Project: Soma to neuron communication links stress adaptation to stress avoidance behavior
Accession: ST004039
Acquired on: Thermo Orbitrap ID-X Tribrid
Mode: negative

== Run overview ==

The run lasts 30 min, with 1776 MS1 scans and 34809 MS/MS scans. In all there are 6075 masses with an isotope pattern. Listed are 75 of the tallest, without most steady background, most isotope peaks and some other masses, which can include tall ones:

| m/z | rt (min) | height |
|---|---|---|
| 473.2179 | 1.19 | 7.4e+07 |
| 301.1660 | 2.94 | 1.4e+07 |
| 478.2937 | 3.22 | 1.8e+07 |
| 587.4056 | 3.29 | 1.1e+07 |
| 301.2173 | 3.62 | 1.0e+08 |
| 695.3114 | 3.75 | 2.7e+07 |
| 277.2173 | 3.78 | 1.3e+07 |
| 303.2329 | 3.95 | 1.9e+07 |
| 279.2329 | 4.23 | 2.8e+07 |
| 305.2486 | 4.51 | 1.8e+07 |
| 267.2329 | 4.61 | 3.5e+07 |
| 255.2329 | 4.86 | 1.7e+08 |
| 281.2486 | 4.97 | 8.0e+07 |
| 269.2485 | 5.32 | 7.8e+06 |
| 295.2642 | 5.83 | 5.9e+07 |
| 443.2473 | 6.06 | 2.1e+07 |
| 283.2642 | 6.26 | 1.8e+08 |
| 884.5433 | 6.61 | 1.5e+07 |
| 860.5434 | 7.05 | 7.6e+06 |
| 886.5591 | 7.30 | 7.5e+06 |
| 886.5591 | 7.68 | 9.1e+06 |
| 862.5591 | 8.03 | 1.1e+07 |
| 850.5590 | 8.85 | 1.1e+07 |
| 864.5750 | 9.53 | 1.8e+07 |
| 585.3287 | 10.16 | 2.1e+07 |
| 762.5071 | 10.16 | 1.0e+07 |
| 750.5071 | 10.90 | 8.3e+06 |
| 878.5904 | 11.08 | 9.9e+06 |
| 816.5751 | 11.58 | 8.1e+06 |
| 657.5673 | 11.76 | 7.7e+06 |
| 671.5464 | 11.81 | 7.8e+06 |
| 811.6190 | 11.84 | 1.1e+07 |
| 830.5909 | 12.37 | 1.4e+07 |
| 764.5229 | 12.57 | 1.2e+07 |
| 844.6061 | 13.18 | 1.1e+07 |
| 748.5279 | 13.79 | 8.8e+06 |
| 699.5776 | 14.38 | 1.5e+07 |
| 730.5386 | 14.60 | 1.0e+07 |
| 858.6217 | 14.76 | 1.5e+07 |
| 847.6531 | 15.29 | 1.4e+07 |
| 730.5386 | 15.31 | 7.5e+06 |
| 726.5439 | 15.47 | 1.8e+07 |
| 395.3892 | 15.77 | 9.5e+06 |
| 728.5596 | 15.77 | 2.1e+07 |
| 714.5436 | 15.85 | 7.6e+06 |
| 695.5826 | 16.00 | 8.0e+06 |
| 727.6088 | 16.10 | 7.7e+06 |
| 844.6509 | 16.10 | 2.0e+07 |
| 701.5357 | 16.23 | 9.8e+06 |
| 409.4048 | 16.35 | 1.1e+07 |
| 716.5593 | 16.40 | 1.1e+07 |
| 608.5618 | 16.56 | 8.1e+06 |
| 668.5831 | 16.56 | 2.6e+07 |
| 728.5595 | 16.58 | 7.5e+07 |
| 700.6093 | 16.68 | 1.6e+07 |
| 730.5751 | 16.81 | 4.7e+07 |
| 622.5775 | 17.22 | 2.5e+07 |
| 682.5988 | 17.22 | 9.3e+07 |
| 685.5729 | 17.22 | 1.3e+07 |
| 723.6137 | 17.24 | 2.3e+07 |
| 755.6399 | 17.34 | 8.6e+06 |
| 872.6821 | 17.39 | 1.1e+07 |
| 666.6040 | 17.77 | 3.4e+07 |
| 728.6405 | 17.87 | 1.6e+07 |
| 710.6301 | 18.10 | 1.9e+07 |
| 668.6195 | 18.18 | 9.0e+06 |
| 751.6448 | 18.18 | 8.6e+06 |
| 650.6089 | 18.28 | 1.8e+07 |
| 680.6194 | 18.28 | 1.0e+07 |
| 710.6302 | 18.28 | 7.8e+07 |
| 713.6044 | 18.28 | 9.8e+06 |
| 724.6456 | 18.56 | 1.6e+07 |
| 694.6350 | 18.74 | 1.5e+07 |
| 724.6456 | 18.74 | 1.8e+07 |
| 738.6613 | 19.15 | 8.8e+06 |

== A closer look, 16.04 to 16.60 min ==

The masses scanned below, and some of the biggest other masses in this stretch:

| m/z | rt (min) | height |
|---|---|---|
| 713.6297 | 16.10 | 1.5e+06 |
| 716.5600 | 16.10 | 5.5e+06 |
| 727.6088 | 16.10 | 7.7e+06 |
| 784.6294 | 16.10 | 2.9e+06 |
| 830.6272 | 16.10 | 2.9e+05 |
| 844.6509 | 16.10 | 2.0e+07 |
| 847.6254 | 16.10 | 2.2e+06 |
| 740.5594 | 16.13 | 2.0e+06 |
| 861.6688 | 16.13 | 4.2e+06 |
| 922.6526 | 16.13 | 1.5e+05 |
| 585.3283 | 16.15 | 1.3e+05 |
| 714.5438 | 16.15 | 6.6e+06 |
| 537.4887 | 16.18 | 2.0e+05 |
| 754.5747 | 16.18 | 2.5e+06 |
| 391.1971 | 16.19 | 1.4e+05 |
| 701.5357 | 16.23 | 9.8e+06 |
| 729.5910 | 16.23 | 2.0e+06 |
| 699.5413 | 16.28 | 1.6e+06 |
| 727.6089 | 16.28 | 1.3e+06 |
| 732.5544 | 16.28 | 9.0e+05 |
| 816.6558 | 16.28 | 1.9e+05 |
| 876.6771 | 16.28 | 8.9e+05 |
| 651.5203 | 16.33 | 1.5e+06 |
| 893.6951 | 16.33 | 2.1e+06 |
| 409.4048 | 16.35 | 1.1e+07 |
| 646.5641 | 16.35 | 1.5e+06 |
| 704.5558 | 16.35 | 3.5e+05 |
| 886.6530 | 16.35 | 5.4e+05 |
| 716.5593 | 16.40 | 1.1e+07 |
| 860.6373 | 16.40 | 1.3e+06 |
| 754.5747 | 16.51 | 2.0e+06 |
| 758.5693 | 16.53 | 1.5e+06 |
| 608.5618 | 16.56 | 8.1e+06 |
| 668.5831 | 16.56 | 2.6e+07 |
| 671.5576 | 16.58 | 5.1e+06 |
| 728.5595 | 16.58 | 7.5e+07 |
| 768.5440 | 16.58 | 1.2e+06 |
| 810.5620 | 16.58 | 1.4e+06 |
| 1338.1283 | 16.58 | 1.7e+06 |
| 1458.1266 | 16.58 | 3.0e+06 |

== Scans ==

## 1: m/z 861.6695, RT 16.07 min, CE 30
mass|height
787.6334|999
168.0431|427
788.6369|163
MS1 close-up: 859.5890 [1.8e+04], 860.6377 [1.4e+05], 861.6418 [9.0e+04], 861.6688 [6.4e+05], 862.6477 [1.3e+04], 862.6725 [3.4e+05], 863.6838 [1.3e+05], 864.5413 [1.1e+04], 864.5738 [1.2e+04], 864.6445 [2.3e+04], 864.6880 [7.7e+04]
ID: Lipid SM 40:1;O3 (C45H91N2O7P, [M+CH3COO]-); chains and positions are not fixed. Confidence 0.96.
Fragment ions:
- 168.0431 C4H11NO4P-
- 787.6334 C44H88N2O7P- (loss of C3H6O2)

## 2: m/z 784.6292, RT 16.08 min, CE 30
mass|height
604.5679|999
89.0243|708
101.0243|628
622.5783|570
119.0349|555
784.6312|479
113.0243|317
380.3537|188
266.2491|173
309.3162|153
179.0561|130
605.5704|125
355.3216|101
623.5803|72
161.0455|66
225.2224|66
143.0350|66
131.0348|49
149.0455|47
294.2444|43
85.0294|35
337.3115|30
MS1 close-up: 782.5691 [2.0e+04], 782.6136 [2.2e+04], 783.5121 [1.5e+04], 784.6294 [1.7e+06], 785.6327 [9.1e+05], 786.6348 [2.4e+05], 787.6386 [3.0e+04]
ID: Lipid HexCer 39:1;O3 (C45H87NO9, [M-H]-); chains and positions are not fixed. Confidence 0.92.
Fragment ions:
- 89.0243 C3H5O3-
- 101.0243 C4H5O3-
- 113.0243 C5H5O3-
- 119.0349 C4H7O4-
- 131.0348 C5H7O4-
- 143.0350 C6H7O4-
- 149.0455 C5H9O5-
- 161.0455 C6H9O5-
- 179.0561 C6H11O6-
- 225.2224 C15H29O-
- 266.2491 C17H32NO-
- 294.2444 C18H32NO2-
- 309.3162 C21H41O-
- 355.3216 C22H43O3-
- 380.3537 C24H46NO2-
- 604.5679 C39H74NO3-
- 622.5783 C39H76NO4-
- 784.6312 precursor

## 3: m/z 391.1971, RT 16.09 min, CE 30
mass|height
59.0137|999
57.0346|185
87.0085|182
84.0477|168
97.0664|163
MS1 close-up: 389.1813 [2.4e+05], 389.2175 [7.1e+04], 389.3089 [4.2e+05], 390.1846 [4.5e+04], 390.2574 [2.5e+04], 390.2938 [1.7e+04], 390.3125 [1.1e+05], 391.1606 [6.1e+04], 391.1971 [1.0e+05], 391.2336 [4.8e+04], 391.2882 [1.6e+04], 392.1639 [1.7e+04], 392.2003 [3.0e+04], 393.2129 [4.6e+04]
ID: The ion is C18H31O9-. Confidence 0.93.
Fragment ions:
- 57.0346 C3H5O-
- 59.0137 C2H3O2-
- 87.0085 C3H3O3-
- 97.0664 C6H9O-

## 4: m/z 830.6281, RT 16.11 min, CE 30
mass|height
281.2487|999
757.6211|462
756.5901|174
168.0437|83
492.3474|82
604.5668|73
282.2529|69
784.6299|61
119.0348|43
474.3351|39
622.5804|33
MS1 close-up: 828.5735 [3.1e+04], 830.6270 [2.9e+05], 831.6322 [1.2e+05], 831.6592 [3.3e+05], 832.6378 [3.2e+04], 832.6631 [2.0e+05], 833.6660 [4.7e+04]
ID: The ion is C46H89NO9P-. Confidence 1.00. Likely class: Glycerophospholipids.
Fragment ions:
- 119.0348 C4H7O4-
- 168.0437 C4H11NO4P-
- 281.2487 C18H33O2-
- 492.3474 C25H51NO6P-
- 604.5668 C39H74NO3-
- 756.5901 C43H83NO7P- (loss of C3H6O2)

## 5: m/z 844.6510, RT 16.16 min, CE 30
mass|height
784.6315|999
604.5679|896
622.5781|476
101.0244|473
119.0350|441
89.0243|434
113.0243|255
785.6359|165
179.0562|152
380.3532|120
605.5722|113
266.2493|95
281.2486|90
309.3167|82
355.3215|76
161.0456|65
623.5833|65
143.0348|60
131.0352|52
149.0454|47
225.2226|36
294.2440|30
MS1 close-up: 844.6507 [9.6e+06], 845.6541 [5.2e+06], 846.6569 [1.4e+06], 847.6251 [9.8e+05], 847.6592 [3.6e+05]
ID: Likely formula C45H87NO9 ([M+CH3COO]-, ion C47H90NO11-). Confidence 0.99.
Fragment ions:
- 89.0243 C3H5O3-
- 101.0244 C4H5O3-
- 113.0243 C5H5O3-
- 119.0350 C4H7O4-
- 131.0352 C5H7O4-
- 143.0348 C6H7O4-
- 149.0454 C5H9O5-
- 161.0456 C6H9O5-
- 179.0562 C6H11O6-
- 266.2493 C17H32NO-
- 281.2486 C18H33O2-
- 309.3167 C21H41O-
- 355.3215 C22H43O3-
- 380.3532 C24H46NO2-
- 604.5679 C39H74NO3-
- 622.5781 C39H76NO4-
- 784.6315 C45H86NO9- (loss of C2H4O2)

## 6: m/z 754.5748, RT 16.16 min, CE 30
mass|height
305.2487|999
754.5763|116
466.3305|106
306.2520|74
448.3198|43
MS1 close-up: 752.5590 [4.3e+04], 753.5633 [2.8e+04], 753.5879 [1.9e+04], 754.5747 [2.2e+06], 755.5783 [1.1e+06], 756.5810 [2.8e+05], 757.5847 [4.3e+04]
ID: Likely formula C43H82NO7P ([M-H]-, ion C43H81NO7P-). Confidence 0.99.
Fragment ions:
- 305.2487 C20H33O2-
- 448.3198 C23H47NO5P-
- 466.3305 C23H49NO6P-
- 754.5763 precursor

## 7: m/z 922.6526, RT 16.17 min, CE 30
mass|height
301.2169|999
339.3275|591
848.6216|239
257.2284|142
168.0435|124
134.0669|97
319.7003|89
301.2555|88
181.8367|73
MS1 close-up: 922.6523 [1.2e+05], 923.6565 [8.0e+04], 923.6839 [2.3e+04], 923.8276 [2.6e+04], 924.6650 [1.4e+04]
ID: Lipid: PC 20:5_22:0 (C50H90NO8P, [M+CH3COO]-). Double-bond positions are not determined.
Fragment ions:
- 168.0435 C4H11NO4P-
- 257.2284 C19H29-
- 301.2169 C20H29O2-
- 339.3275 C22H43O2-

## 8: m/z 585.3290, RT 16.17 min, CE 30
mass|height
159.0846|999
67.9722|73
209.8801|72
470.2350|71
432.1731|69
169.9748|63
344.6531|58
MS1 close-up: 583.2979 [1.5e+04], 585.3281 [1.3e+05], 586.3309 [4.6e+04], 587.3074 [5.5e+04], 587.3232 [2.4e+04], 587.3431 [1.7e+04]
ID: Candidate ion formulas, none certain: C27H53O11S- 0.09.

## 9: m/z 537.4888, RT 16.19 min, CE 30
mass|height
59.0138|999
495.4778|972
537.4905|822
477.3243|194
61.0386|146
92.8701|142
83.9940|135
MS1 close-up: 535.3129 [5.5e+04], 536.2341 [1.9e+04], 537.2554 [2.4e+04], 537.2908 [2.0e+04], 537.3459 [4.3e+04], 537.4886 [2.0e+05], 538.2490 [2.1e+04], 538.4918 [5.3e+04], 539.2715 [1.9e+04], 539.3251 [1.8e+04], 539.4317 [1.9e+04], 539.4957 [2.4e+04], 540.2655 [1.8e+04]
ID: Likely formula C34H66O4 ([M-H]-, ion C34H65O4-). Confidence 0.95.
Fragment ions:
- 59.0138 C2H3O2-
- 495.4778 C32H63O3- (loss of C2H2O)
- 537.4905 precursor

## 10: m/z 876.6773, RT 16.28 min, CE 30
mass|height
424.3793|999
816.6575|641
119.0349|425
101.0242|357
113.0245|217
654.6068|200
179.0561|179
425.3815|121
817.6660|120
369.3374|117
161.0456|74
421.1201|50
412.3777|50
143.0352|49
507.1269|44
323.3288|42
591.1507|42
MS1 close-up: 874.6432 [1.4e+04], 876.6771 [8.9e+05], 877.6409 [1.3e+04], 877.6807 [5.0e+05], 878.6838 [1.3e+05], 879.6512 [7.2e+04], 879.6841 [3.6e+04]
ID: Likely formula C46H91NO10 ([M+CH3COO]-, ion C48H94NO12-). Confidence 0.97.
Fragment ions:
- 101.0242 C4H5O3-
- 113.0245 C5H5O3-
- 119.0349 C4H7O4-
- 143.0352 C6H7O4-
- 161.0456 C6H9O5-
- 179.0561 C6H11O6-
- 369.3374 C23H45O3-
- 424.3793 C26H50NO3-
- 816.6575 C46H90NO10- (loss of C2H4O2)

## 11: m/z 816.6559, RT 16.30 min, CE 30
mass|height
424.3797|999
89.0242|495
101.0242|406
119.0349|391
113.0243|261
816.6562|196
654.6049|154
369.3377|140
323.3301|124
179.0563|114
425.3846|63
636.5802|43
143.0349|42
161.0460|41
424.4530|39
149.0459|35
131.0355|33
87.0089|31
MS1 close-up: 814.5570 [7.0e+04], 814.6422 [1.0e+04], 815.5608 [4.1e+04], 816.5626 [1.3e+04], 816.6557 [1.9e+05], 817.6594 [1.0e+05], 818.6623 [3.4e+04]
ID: Comes out with scan 10, and the two masses fit one molecule, C46H91NO10, as [M+CH3COO]- there and [M-H]- here. Lipid HexCer 40:0;O4 (C46H91NO10, [M-H]-); chains and positions are not fixed. Confidence 0.97.
Fragment ions:
- 89.0242 C3H5O3-
- 101.0242 C4H5O3-
- 113.0243 C5H5O3-
- 119.0349 C4H7O4-
- 143.0349 C6H7O4-
- 161.0460 C6H9O5-
- 179.0563 C6H11O6-
- 369.3377 C23H45O3-
- 424.3797 C26H50NO3-
- 654.6049 C40H80NO5-
- 816.6562 precursor

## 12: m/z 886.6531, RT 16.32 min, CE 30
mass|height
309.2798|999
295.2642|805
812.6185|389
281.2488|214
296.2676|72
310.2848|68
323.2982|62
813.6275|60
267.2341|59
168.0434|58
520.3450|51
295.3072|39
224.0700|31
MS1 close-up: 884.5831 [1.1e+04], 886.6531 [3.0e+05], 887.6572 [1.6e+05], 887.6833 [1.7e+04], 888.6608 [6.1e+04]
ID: Lipid: PC 19:1_20:1 (C47H90NO8P, [M+CH3COO]-).
Fragment ions:
- 168.0434 C4H11NO4P-
- 281.2488 C18H33O2-
- 295.2642 C19H35O2-
- 309.2798 C20H37O2-
- 812.6185 C46H87NO8P- (loss of C3H6O2)

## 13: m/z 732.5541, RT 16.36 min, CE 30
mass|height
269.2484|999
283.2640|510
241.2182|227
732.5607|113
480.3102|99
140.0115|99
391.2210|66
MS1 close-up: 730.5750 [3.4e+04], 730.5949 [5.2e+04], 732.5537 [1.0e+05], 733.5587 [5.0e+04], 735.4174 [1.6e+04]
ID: [M-H]- of PE 17:0_18:0, C40H80NO8P (rule-based lipid annotation). Branching and the place of the chain on the backbone are not determined.
Fragment ions:
- 140.0115 C2H7NO4P-
- 241.2182 C15H29O2-
- 269.2484 C17H33O2-
- 283.2640 C18H35O2-
- 480.3102 C23H47NO7P-
- 732.5607 precursor

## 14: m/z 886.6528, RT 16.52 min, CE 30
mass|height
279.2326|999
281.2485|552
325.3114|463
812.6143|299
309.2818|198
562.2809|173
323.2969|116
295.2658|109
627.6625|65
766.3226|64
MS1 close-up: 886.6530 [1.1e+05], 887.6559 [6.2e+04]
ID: [M+CH3COO]- of PC 18:2_21:0, C47H90NO8P (rule-based lipid annotation). Double-bond positions are not determined.
Fragment ions:
- 279.2326 C18H31O2-
- 281.2485 C18H33O2-
- 325.3114 C21H41O2-

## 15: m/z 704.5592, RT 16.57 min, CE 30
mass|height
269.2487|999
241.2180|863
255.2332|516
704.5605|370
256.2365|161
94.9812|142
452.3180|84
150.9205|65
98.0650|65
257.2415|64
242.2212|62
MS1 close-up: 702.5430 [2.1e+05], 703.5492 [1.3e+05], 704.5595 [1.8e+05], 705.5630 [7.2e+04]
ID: Likely formula C39H80NO7P ([M-H]-, ion C39H79NO7P-). Confidence 0.95.
Fragment ions:
- 241.2180 C15H29O2-
- 255.2332 C16H31O2-
- 269.2487 C17H33O2-
- 704.5605 precursor

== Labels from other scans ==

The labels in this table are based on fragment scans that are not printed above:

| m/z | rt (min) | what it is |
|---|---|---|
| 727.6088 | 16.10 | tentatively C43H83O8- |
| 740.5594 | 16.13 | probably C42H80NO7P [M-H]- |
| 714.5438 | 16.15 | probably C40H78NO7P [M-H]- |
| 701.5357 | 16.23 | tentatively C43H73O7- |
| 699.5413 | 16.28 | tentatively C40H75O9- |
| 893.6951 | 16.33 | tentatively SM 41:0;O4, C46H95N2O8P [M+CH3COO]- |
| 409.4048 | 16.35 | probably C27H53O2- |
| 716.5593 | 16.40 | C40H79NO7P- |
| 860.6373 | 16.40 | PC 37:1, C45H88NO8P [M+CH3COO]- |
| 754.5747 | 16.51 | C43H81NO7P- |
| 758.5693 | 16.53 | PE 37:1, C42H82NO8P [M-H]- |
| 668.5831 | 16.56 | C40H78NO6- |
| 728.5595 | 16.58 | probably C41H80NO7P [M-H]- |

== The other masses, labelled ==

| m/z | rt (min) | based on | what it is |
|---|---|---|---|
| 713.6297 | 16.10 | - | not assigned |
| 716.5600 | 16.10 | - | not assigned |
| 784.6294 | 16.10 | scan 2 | HexCer 39:1;O3, C45H87NO9 [M-H]- |
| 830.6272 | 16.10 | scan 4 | C46H89NO9P- |
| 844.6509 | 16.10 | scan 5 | probably C45H87NO9 [M+CH3COO]- |
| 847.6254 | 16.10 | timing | probably [M+NO3]- of the molecule that gives 784.6294 (HexCer 39:1;O3) |
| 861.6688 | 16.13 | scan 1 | SM 40:1;O3, C45H91N2O7P [M+CH3COO]- |
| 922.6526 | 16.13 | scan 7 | PC 20:5_22:0, C50H90NO8P [M+CH3COO]- |
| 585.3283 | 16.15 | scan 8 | not assigned |
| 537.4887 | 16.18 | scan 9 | probably C34H66O4 [M-H]- |
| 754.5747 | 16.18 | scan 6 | probably C43H82NO7P [M-H]- |
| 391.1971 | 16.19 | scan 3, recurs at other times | C18H31O9- (perhaps background, or a peak's tail) |
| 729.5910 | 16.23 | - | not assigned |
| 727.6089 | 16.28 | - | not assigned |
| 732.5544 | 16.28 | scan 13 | PE 17:0_18:0, C40H80NO8P [M-H]- |
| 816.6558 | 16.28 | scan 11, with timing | probably [M-H]- of the molecule that gives 876.6771 (C46H91NO10) |
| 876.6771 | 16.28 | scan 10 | probably C46H91NO10 [M+CH3COO]- |
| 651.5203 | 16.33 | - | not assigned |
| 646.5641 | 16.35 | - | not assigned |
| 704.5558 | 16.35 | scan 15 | probably C39H80NO7P [M-H]- |
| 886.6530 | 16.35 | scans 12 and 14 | PC 19:1_20:1, C47H90NO8P [M+CH3COO]- |
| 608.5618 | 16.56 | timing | probably [M-H]- of the molecule that gives 668.5831 (C38H75NO4) |
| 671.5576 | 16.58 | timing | probably [M+NO3]- of the molecule that gives 668.5831 (C38H75NO4) |
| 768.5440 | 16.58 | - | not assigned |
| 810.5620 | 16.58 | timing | probably [M-H+CH3COONa]- of the molecule that gives 728.5595 (C41H80NO7P) |
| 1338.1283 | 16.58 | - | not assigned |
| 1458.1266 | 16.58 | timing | probably [2M-H]- of the molecule that gives 728.5595 (C41H80NO7P) |

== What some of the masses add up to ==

- At 16.10 min, 2 masses probably come from one molecule, HexCer 39:1;O3 (C45H87NO9): 784.6294 [M-H]- and 847.6254 [M+NO3]-.
- At 16.28 min, 2 masses probably come from one molecule, C46H91NO10: 876.6771 [M+CH3COO]- and 816.6558 [M-H]-.
- At 16.56 min, 3 masses probably come from one molecule, C38H75NO4: 668.5831 [M+CH3COO]-, 608.5618 [M-H]- and 671.5576 [M+NO3]-.
- At 16.58 min, 3 masses probably come from one molecule, C41H80NO7P: 728.5595 [M-H]-, 810.5620 [M-H+CH3COONa]- and 1458.1266 [2M-H]-.